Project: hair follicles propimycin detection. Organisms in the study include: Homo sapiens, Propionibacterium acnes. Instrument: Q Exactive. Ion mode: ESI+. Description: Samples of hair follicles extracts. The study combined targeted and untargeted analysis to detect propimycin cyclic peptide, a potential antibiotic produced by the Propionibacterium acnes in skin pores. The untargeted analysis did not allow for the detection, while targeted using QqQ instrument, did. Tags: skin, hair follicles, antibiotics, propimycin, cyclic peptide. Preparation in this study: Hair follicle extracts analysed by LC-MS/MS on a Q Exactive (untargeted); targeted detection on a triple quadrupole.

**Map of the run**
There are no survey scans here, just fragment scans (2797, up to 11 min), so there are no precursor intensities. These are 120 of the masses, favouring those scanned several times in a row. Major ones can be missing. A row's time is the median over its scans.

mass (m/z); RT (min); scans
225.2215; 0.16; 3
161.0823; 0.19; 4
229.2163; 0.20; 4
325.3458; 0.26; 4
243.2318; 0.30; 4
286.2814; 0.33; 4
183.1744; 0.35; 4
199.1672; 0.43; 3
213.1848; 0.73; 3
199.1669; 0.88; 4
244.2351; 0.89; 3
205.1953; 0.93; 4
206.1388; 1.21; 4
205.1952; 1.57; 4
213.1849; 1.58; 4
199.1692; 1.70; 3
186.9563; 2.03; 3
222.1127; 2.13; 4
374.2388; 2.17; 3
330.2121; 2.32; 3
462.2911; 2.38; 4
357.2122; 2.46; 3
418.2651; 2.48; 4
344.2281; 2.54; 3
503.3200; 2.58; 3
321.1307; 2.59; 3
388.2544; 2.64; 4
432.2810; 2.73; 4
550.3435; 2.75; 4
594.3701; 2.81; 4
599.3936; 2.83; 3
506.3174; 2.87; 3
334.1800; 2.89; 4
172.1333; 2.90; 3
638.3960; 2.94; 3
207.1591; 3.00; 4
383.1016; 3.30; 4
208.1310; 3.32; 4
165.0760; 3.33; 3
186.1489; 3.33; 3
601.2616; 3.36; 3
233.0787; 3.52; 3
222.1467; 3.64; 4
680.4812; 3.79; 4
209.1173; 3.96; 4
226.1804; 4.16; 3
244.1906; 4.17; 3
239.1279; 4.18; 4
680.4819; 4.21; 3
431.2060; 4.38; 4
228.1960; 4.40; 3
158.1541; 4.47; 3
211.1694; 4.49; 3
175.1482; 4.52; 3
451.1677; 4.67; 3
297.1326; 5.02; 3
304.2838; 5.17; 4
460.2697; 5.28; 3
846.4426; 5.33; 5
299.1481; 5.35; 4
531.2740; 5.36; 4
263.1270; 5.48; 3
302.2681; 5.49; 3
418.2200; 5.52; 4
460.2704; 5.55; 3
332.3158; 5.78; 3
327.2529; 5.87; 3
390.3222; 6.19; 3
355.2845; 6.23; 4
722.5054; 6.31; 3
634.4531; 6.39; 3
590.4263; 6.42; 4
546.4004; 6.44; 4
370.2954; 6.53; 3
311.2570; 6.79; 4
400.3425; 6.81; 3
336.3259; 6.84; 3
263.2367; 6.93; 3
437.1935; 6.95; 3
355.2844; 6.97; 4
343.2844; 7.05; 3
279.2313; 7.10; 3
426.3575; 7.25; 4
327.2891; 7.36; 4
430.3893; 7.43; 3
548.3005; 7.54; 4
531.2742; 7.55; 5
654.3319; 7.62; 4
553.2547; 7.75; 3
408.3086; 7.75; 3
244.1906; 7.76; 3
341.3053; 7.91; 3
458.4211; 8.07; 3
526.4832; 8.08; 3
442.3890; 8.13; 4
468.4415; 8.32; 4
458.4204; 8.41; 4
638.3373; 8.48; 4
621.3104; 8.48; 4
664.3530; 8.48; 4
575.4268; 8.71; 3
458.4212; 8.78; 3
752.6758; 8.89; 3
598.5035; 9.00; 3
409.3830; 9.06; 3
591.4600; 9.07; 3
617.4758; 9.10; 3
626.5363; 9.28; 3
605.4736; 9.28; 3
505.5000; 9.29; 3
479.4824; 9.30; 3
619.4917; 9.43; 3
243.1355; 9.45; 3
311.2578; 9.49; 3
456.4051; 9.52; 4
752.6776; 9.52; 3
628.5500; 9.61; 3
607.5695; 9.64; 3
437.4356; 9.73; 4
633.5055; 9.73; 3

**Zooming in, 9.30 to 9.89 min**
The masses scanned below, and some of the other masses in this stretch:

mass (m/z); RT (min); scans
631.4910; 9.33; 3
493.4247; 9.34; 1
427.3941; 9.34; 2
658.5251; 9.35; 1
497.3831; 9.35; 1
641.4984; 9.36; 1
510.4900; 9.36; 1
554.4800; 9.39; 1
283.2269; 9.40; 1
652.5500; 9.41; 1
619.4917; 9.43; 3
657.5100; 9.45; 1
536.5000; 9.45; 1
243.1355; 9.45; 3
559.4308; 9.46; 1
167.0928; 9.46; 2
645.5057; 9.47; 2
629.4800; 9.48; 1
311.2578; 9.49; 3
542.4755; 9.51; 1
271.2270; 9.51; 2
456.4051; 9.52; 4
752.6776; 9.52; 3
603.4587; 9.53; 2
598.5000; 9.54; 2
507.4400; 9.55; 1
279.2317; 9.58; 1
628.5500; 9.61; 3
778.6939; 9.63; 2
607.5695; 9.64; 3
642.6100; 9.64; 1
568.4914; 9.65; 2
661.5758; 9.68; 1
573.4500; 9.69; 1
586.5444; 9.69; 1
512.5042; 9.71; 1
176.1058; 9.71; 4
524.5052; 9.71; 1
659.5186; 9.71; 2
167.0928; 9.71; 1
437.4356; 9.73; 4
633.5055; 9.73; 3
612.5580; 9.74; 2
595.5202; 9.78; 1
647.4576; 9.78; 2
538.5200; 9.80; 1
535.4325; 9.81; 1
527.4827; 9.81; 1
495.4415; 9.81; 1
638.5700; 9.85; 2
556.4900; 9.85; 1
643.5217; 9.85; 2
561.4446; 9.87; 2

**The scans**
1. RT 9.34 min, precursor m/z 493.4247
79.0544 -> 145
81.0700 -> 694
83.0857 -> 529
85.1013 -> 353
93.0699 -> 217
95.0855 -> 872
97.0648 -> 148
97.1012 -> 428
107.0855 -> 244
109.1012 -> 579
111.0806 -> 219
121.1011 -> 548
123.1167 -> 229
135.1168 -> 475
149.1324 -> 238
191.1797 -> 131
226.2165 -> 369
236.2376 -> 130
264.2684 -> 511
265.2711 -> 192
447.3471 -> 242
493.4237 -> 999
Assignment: Likely formula C31H58O5 ([M+H-H2O]+, ion C31H57O4+).
Peaks:
- 493.4237 = C31H57O4+ (precursor)
- 191.1797 = C14H23+
- 149.1324 = C11H17+
- 111.0806 = C7H11O+
- 109.1012 = C8H13+
- 107.0855 = C8H11+
- 97.1012 = C7H13+
- 97.0648 = C6H9O+
- 95.0855 = C7H11+
- 93.0699 = C7H9+
- 85.1013 = C6H13+
- 83.0857 = C6H11+
- 81.0700 = C6H9+
- 79.0544 = C6H7+

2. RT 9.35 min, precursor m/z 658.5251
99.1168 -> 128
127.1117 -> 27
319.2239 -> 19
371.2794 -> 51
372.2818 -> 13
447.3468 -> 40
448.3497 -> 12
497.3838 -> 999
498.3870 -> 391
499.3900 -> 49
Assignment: Tentatively CCCCC(CC)C(=O)OCC(COC(=O)C(CC)CCCC)(COC(=O)C(CC)CCCC)COC(=O)C(CC)CCCC or a related isomer (C37H68O8, [M+NH4]+).
Peaks:
- 497.3838 = C29H53O6+
- 371.2794 = C21H39O5+
- 99.1168 = C7H15+
Structure candidates for C37H68O8 [M+NH4]+, most likely first:
- CCCCC(CC)C(=O)OCC(COC(=O)C(CC)CCCC)(COC(=O)C(CC)CCCC)COC(=O)C(CC)CCCC 42%
- [3-octanoyloxy-2,2-bis(octanoyloxymethyl)propyl] octanoate, CCCCCCCC(=O)OCC(COC(=O)CCCCCCC)(COC(=O)CCCCCCC)COC(=O)CCCCCCC 10%
- CCCC(CCC)C(=O)OCC(COC(=O)C(CCC)CCC)(COC(=O)C(CCC)CCC)COC(=O)C(CCC)CCC 6%
- CC(C)C(C(=O)OCC(COC(=O)C(C(C)C)C(C)C)(COC(=O)C(C(C)C)C(C)C)COC(=O)C(C(C)C)C(C)C)C(C)C 4%
- not listed 38%

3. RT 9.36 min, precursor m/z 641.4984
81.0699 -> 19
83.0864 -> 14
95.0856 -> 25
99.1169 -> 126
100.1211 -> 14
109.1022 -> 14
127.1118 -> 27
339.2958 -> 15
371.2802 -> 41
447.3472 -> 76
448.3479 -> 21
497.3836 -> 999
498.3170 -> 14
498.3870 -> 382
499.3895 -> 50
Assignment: Elutes with scan 2, and the two masses fit one molecule, C37H68O8, as [M+NH4]+ there and [M+H]+ here. So this ion is probably C37H69O8+.
Peaks:
- 497.3836 = C29H53O6+
- 371.2802 = C21H39O5+
- 99.1169 = C7H15+
Structure candidates for C37H68O8 [M+H]+, most likely first:
- CCCCC(CC)C(=O)OCC(COC(=O)C(CC)CCCC)(COC(=O)C(CC)CCCC)COC(=O)C(CC)CCCC 27%
- [3-octanoyloxy-2,2-bis(octanoyloxymethyl)propyl] octanoate, CCCCCCCC(=O)OCC(COC(=O)CCCCCCC)(COC(=O)CCCCCCC)COC(=O)CCCCCCC 12%
- CCCC(CCC)C(=O)OCC(COC(=O)C(CCC)CCC)(COC(=O)C(CCC)CCC)COC(=O)C(CCC)CCC 5%
- not listed 56%

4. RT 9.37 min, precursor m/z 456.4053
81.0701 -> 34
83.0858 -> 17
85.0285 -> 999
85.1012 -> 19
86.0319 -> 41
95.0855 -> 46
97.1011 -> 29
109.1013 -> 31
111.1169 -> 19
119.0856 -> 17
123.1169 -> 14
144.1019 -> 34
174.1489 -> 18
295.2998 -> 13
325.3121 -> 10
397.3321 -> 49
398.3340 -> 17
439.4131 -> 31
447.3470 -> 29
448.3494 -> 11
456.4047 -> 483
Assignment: Level 3: CAR 20:0 | C27H53NO4 | [M+H]+.
Peaks:
- 456.4047 = C27H54NO4+ (precursor)
- 397.3321 = C24H45O4+ loss of C3H9N
- 95.0855 = C7H11+
- 85.0285 = C4H5O2+

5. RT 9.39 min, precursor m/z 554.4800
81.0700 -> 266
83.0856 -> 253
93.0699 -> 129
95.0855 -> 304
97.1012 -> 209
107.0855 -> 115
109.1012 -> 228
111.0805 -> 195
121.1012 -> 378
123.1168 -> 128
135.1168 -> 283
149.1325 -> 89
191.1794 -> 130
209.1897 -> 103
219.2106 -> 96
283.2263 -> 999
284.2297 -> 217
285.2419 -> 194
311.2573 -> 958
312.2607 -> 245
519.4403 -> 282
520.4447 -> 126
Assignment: DG 14:1_16:1, C33H60O5, [M+NH4]+; diacylglycerol by its class-specific fragments. Double-bond positions are not determined.
Peaks:
- 519.4403 = C33H59O4+ loss of H2O + NH3
- 311.2573 = C19H35O3+
- 285.2419 = C17H33O3+
- 283.2263 = C17H31O3+
- 219.2106 = C16H27+
- 209.1897 = C14H25O+
- 191.1794 = C14H23+
- 149.1325 = C11H17+
- 111.0805 = C7H11O+
- 109.1012 = C8H13+
- 107.0855 = C8H11+
- 97.1012 = C7H13+
- 95.0855 = C7H11+
- 93.0699 = C7H9+
- 83.0856 = C6H11+
- 81.0700 = C6H9+

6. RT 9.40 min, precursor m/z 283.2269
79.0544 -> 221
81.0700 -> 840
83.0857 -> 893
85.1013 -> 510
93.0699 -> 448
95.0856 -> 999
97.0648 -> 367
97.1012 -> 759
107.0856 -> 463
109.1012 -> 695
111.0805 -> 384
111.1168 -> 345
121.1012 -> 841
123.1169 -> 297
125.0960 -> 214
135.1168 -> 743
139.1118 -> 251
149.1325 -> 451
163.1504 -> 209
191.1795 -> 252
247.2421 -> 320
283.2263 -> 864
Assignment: Composition C17H31O3+; not identified further.
Peaks:
- 283.2263 = C17H31O3+ (precursor)
- 191.1795 = C14H23+ loss of C3H8O3
- 149.1325 = C11H17+
- 139.1118 = C9H15O+
- 125.0960 = C8H13O+
- 111.1168 = C8H15+
- 111.0805 = C7H11O+
- 109.1012 = C8H13+
- 107.0856 = C8H11+
- 97.1012 = C7H13+
- 97.0648 = C6H9O+
- 95.0856 = C7H11+
- 93.0699 = C7H9+
- 85.1013 = C6H13+
- 83.0857 = C6H11+
- 81.0700 = C6H9+
- 79.0544 = C6H7+

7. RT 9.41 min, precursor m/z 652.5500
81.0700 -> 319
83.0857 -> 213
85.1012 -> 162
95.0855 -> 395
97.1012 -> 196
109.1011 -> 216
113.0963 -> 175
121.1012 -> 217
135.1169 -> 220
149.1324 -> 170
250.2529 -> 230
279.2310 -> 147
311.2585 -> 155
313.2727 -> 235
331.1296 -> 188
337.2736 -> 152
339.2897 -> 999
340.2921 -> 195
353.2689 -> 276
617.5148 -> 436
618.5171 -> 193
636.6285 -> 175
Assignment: Composition C39H74NO6+; not identified further.
Peaks:
- 617.5148 = C39H69O5+ loss of H2O + NH3
- 353.2689 = C21H37O4+
- 339.2897 = C21H39O3+
- 337.2736 = C21H37O3+
- 313.2727 = C19H37O3+
- 311.2585 = C19H35O3+
- 279.2310 = C18H31O2+
- 250.2529 = C17H32N+
- 149.1324 = C11H17+
- 113.0963 = C7H13O+
- 109.1011 = C8H13+
- 97.1012 = C7H13+
- 95.0855 = C7H11+
- 85.1012 = C6H13+
- 83.0857 = C6H11+
- 81.0700 = C6H9+

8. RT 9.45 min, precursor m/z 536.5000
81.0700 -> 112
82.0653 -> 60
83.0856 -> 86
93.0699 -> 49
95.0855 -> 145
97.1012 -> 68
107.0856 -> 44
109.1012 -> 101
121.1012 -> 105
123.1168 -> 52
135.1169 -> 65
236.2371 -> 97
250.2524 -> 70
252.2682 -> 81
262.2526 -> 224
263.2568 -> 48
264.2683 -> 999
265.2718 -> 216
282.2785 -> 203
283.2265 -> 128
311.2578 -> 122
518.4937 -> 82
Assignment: Likely formula C34H65NO3 ([M+H]+, ion C34H66NO3+).
Peaks:
- 518.4937 = C34H64NO2+ loss of H2O
- 311.2578 = C19H35O3+
- 283.2265 = C17H31O3+
- 282.2785 = C18H36NO+
- 264.2683 = C18H34N+
- 262.2526 = C18H32N+
- 252.2682 = C17H34N+
- 250.2524 = C17H32N+
- 236.2371 = C16H30N+
- 109.1012 = C8H13+
- 107.0856 = C8H11+
- 97.1012 = C7H13+
- 95.0855 = C7H11+
- 93.0699 = C7H9+
- 83.0856 = C6H11+
- 82.0653 = C5H8N+
- 81.0700 = C6H9+

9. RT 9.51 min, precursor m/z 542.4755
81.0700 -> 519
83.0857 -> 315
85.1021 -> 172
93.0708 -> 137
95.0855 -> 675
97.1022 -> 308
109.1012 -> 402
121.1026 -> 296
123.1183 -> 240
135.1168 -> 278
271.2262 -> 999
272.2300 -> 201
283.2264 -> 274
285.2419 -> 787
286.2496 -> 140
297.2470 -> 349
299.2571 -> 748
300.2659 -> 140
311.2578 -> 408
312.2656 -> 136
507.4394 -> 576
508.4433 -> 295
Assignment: DG 29:1, C32H60O5, [M+NH4]+; diacylglycerol by its class-specific fragments.
Peaks:
- 507.4394 = C32H59O4+ loss of H2O + NH3
- 311.2578 = C19H35O3+
- 299.2571 = C18H35O3+
- 285.2419 = C17H33O3+
- 283.2264 = C17H31O3+
- 271.2262 = C16H31O3+
- 109.1012 = C8H13+
- 97.1022 = C7H13+
- 95.0855 = C7H11+
- 93.0708 = C7H9+
- 85.1021 = C6H13+
- 83.0857 = C6H11+
- 81.0700 = C6H9+

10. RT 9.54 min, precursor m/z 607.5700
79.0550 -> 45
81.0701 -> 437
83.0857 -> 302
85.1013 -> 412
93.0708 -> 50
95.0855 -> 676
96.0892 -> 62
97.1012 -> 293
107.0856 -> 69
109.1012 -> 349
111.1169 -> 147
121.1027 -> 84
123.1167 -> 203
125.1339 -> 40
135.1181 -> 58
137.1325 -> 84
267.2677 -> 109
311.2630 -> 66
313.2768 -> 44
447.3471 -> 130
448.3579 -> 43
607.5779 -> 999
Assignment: Small ions: 137.1325 C10H17+, 111.1169 C8H15+, 109.1012 C8H13+, 107.0856 C8H11+, 97.1012 C7H13+, 95.0855 C7H11+, 93.0708 C7H9+, 85.1013 C6H13+, 83.0857 C6H11+, 81.0701 C6H9+, 79.0550 C6H7+. No confident formula. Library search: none.

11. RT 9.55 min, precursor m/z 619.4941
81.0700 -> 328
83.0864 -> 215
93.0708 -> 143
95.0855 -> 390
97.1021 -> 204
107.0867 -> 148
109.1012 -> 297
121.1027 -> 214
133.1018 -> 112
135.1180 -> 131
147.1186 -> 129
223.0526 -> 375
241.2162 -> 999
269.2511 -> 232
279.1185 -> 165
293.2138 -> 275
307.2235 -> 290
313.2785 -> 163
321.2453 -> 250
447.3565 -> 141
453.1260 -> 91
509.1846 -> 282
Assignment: Tentative composition C36H68NaO6+.
Peaks:
- 307.2235 = C17H32NaO3+
- 241.2162 = C15H29O2+
- 133.1018 = C10H13+
- 109.1012 = C8H13+
- 97.1021 = C7H13+
- 95.0855 = C7H11+
- 93.0708 = C7H9+
- 83.0864 = C6H11+
- 81.0700 = C6H9+

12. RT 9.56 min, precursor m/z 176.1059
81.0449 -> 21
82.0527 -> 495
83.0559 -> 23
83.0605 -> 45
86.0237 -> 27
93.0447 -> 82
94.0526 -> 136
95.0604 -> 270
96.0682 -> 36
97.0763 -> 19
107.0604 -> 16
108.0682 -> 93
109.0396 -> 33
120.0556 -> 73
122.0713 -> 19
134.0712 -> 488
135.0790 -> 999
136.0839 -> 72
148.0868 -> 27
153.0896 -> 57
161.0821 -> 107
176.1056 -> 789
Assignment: Small ions: 120.0556 C6H6N3+. No confident formula. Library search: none.

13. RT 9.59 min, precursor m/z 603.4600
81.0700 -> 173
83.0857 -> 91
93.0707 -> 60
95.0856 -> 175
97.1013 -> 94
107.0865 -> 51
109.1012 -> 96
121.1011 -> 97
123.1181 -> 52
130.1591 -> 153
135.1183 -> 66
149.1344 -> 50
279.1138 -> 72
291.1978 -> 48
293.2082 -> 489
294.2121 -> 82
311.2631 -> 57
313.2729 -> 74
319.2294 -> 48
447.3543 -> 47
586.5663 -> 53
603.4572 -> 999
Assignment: Tentative composition C35H64NaO6+.
Peaks:
- 603.4572 = C35H64NaO6+ (precursor)
- 313.2729 = C19H37O3+
- 293.2082 = C16H30NaO3+
- 109.1012 = C8H13+
- 107.0865 = C8H11+
- 97.1013 = C7H13+
- 95.0856 = C7H11+
- 93.0707 = C7H9+
- 83.0857 = C6H11+
- 81.0700 = C6H9+

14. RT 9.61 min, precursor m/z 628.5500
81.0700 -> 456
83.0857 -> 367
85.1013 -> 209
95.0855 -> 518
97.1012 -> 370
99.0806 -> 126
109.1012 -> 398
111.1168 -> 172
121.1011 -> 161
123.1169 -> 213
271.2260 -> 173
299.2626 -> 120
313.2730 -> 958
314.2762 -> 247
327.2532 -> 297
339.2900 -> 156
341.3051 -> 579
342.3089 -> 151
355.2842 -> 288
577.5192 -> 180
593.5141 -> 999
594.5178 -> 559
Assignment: Tentative composition C37H74NO6+.
Peaks:
- 593.5141 = C37H69O5+ loss of H2O + NH3
- 355.2842 = C21H39O4+
- 341.3051 = C21H41O3+
- 339.2900 = C21H39O3+
- 327.2532 = C19H35O4+
- 313.2730 = C19H37O3+
- 271.2260 = C16H31O3+
- 111.1168 = C8H15+
- 109.1012 = C8H13+
- 99.0806 = C6H11O+
- 97.1012 = C7H13+
- 95.0855 = C7H11+
- 85.1013 = C6H13+
- 83.0857 = C6H11+
- 81.0700 = C6H9+

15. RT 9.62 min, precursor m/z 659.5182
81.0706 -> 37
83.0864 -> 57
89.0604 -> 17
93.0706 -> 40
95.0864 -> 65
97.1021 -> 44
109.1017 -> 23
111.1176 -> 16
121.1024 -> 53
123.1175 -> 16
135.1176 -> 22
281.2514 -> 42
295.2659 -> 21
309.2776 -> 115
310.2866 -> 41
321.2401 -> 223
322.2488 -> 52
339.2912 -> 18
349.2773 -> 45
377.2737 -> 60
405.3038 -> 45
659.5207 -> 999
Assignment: Tentative composition C39H72NaO6+. A better scan would help confirm this.
Peaks:
- 659.5207 = C39H72NaO6+ (precursor)
- 339.2912 = C21H39O3+
- 321.2401 = C18H34NaO3+
- 111.1176 = C8H15+
- 109.1017 = C8H13+
- 97.1021 = C7H13+
- 95.0864 = C7H11+
- 93.0706 = C7H9+
- 83.0864 = C6H11+
- 81.0706 = C6H9+
Structure candidates for C39H72O6 [M+Na]+, most likely first:
- CCCCCCC(O)CC=CCCCCCCCC(=O)OCCCOC(=O)CCCCCCCC=CCC(O)CCCCCC 7%
- CCCCCCCCC1OC1CCCCCCCC(=O)OCC(C)OC(=O)CCCCCCCC1OC1CCCCCCCC 3%
- not listed 90%

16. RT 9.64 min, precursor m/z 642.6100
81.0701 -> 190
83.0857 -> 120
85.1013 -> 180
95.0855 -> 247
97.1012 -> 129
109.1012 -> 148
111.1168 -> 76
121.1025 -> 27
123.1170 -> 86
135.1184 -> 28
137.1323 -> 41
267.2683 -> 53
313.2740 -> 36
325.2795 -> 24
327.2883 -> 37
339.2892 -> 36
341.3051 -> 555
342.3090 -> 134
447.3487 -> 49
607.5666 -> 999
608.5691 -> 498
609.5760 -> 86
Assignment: Small ions: 111.1168 C8H15+, 109.1012 C8H13+, 97.1012 C7H13+, 95.0855 C7H11+, 85.1013 C6H13+, 83.0857 C6H11+, 81.0701 C6H9+. No confident formula. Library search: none.

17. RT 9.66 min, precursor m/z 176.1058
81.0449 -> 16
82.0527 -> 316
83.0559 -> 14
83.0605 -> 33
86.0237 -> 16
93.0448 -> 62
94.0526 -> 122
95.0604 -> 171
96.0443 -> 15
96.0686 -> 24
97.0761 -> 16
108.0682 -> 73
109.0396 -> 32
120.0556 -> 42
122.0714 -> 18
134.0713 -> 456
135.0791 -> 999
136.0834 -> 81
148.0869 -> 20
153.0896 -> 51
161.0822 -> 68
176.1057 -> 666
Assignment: Tentative composition C11H14NO+. The call may need more than this one scan.

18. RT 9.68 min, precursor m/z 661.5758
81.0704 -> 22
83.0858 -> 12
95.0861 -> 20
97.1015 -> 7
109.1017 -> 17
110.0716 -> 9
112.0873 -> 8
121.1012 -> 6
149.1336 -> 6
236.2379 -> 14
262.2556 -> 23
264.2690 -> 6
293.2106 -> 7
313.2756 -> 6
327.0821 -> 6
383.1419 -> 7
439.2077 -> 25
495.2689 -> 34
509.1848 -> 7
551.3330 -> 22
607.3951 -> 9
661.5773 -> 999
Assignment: Tentative composition C42H77O5+.

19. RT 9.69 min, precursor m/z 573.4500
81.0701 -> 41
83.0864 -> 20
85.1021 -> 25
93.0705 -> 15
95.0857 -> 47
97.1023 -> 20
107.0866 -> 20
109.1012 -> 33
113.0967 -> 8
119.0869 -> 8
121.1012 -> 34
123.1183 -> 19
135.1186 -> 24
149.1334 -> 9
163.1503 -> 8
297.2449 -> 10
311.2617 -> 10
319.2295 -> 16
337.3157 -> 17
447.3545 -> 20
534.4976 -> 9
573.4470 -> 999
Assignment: Tentative composition C34H62NaO5+.
Peaks:
- 573.4470 = C34H62NaO5+ (precursor)
- 149.1334 = C11H17+
- 113.0967 = C7H13O+
- 109.1012 = C8H13+
- 95.0857 = C7H11+
- 93.0705 = C7H9+
- 85.1021 = C6H13+
- 83.0864 = C6H11+
- 81.0701 = C6H9+

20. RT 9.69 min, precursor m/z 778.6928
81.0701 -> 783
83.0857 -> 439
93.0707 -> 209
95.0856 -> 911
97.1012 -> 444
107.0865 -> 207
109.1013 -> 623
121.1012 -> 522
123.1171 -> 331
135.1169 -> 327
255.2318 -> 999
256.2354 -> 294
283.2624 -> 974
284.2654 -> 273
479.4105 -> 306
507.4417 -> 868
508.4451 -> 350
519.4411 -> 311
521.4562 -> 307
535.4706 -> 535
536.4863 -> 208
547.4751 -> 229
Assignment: Composition C48H92NO6+; not identified further.
Peaks:
- 547.4751 = C35H63O4+
- 535.4706 = C34H63O4+
- 521.4562 = C33H61O4+
- 519.4411 = C33H59O4+
- 507.4417 = C32H59O4+
- 479.4105 = C30H55O4+
- 283.2624 = C18H35O2+
- 255.2318 = C16H31O2+
- 109.1013 = C8H13+
- 97.1012 = C7H13+
- 95.0856 = C7H11+
- 93.0707 = C7H9+
- 83.0857 = C6H11+
- 81.0701 = C6H9+

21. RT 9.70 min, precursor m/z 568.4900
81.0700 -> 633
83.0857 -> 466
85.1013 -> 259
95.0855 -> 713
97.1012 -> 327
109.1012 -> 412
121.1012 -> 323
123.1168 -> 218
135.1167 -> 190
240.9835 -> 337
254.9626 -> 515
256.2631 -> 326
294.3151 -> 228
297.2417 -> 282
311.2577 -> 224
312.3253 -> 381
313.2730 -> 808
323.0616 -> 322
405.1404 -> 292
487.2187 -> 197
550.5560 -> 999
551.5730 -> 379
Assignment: Tentative composition C34H66NO5+. A better scan would help confirm this.
Peaks:
- 313.2730 = C19H37O3+
- 312.3253 = C20H42NO+
- 311.2577 = C19H35O3+
- 297.2417 = C18H33O3+
- 294.3151 = C20H40N+
- 256.2631 = C16H34NO+
- 109.1012 = C8H13+
- 97.1012 = C7H13+
- 95.0855 = C7H11+
- 85.1013 = C6H13+
- 83.0857 = C6H11+
- 81.0700 = C6H9+

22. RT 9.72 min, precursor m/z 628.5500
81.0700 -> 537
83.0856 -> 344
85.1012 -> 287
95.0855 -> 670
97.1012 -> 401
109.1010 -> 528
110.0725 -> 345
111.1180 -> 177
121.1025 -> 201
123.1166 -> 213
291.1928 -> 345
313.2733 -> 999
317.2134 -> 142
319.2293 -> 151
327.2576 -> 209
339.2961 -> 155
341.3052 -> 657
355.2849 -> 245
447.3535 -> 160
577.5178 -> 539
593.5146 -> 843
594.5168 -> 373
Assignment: Composition C37H74NO6+; not identified further. Class: Glycerolipids.
Peaks:
- 593.5146 = C37H69O5+ loss of H2O + NH3
- 355.2849 = C21H39O4+
- 341.3052 = C21H41O3+
- 327.2576 = C22H33NO+•
- 313.2733 = C19H37O3+
- 109.1010 = C8H13+
- 97.1012 = C7H13+
- 95.0855 = C7H11+
- 85.1012 = C6H13+
- 83.0856 = C6H11+
- 81.0700 = C6H9+

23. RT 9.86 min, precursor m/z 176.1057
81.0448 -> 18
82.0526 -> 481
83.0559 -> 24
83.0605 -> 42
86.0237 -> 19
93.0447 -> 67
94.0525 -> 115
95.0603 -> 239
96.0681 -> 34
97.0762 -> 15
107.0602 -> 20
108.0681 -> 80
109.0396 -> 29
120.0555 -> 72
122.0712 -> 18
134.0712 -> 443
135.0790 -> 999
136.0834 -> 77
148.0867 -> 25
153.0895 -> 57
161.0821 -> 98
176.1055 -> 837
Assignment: Small ions: 134.0712 C7H8N3+, 120.0555 C6H6N3+. No confident formula. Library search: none.

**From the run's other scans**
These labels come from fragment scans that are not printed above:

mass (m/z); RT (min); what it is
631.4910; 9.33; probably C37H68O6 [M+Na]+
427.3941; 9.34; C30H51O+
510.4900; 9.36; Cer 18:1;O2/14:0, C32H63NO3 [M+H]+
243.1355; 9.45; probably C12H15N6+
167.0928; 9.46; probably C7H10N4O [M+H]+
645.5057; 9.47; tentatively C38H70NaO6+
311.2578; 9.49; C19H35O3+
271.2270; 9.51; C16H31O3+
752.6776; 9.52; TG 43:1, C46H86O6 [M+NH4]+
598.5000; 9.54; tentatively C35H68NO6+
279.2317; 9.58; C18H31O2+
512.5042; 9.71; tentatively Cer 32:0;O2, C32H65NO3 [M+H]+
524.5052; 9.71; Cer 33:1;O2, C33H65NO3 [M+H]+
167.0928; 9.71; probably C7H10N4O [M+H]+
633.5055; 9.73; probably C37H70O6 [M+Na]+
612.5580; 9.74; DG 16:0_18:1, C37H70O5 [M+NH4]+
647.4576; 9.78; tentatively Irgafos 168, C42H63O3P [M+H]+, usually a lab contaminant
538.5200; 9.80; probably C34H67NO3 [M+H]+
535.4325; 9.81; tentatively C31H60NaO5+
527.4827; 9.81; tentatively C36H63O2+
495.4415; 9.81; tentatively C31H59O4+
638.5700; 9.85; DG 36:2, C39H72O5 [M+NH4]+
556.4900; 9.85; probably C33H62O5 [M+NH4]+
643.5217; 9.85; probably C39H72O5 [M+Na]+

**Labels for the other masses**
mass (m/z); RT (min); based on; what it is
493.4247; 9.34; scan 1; probably C31H58O5 [M+H-H2O]+
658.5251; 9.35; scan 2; tentatively CCCCC(CC)C(=O)OCC(COC(=O)C(CC)CCCC)(COC(=O)C(CC)CCCC)COC(=O)C(CC)CCCC or an isomer, C37H68O8 [M+NH4]+, usually a lab contaminant
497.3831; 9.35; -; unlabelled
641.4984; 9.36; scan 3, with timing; probably [M+H]+ of the molecule that gives 658.5251 (C37H68O8), usually a lab contaminant
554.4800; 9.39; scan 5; DG 14:1_16:1, C33H60O5 [M+NH4]+
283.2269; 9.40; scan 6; C17H31O3+
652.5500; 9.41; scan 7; C39H74NO6+
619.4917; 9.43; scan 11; tentatively C36H68NaO6+
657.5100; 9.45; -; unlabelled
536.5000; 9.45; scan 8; probably C34H65NO3 [M+H]+
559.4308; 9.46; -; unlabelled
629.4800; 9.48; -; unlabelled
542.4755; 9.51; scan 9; DG 29:1, C32H60O5 [M+NH4]+
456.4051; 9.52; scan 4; CAR 20:0, C27H53NO4 [M+H]+
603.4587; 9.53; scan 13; tentatively C35H64NaO6+
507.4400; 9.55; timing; probably [M+H-H2O]+ of the molecule that gives 542.4755 (DG 29:1)
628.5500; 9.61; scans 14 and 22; tentatively C37H74NO6+
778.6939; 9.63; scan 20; C48H92NO6+
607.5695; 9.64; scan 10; unlabelled
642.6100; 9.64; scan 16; unlabelled
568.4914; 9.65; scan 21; tentatively C34H66NO5+
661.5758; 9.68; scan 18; tentatively C42H77O5+
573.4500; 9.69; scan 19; tentatively C34H62NaO5+
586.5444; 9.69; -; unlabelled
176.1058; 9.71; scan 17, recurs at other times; tentatively C11H14NO+ (perhaps background, or a peak's tail)
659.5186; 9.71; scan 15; tentatively C39H72NaO6+
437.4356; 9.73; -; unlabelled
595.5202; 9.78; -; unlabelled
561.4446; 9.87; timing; probably [M+Na]+ of the molecule that gives 556.4900 (C33H62O5)

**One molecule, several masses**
- At 9.35 min, 2 masses probably come from one molecule, tentatively CCCCC(CC)C(=O)OCC(COC(=O)C(CC)CCCC)(COC(=O)C(CC)CCCC)COC(=O)C(CC)CCCC or an isomer (C37H68O8), usually a lab contaminant: 658.5251 [M+NH4]+ and 641.4984 [M+H]+.
- At 9.51 min, 2 masses probably come from one molecule, DG 29:1 (C32H60O5): 542.4755 [M+NH4]+ and 507.4400 [M+H-H2O]+.
- At 9.85 min, 2 masses probably come from one molecule, C33H62O5: 556.4900 [M+NH4]+ and 561.4446 [M+Na]+.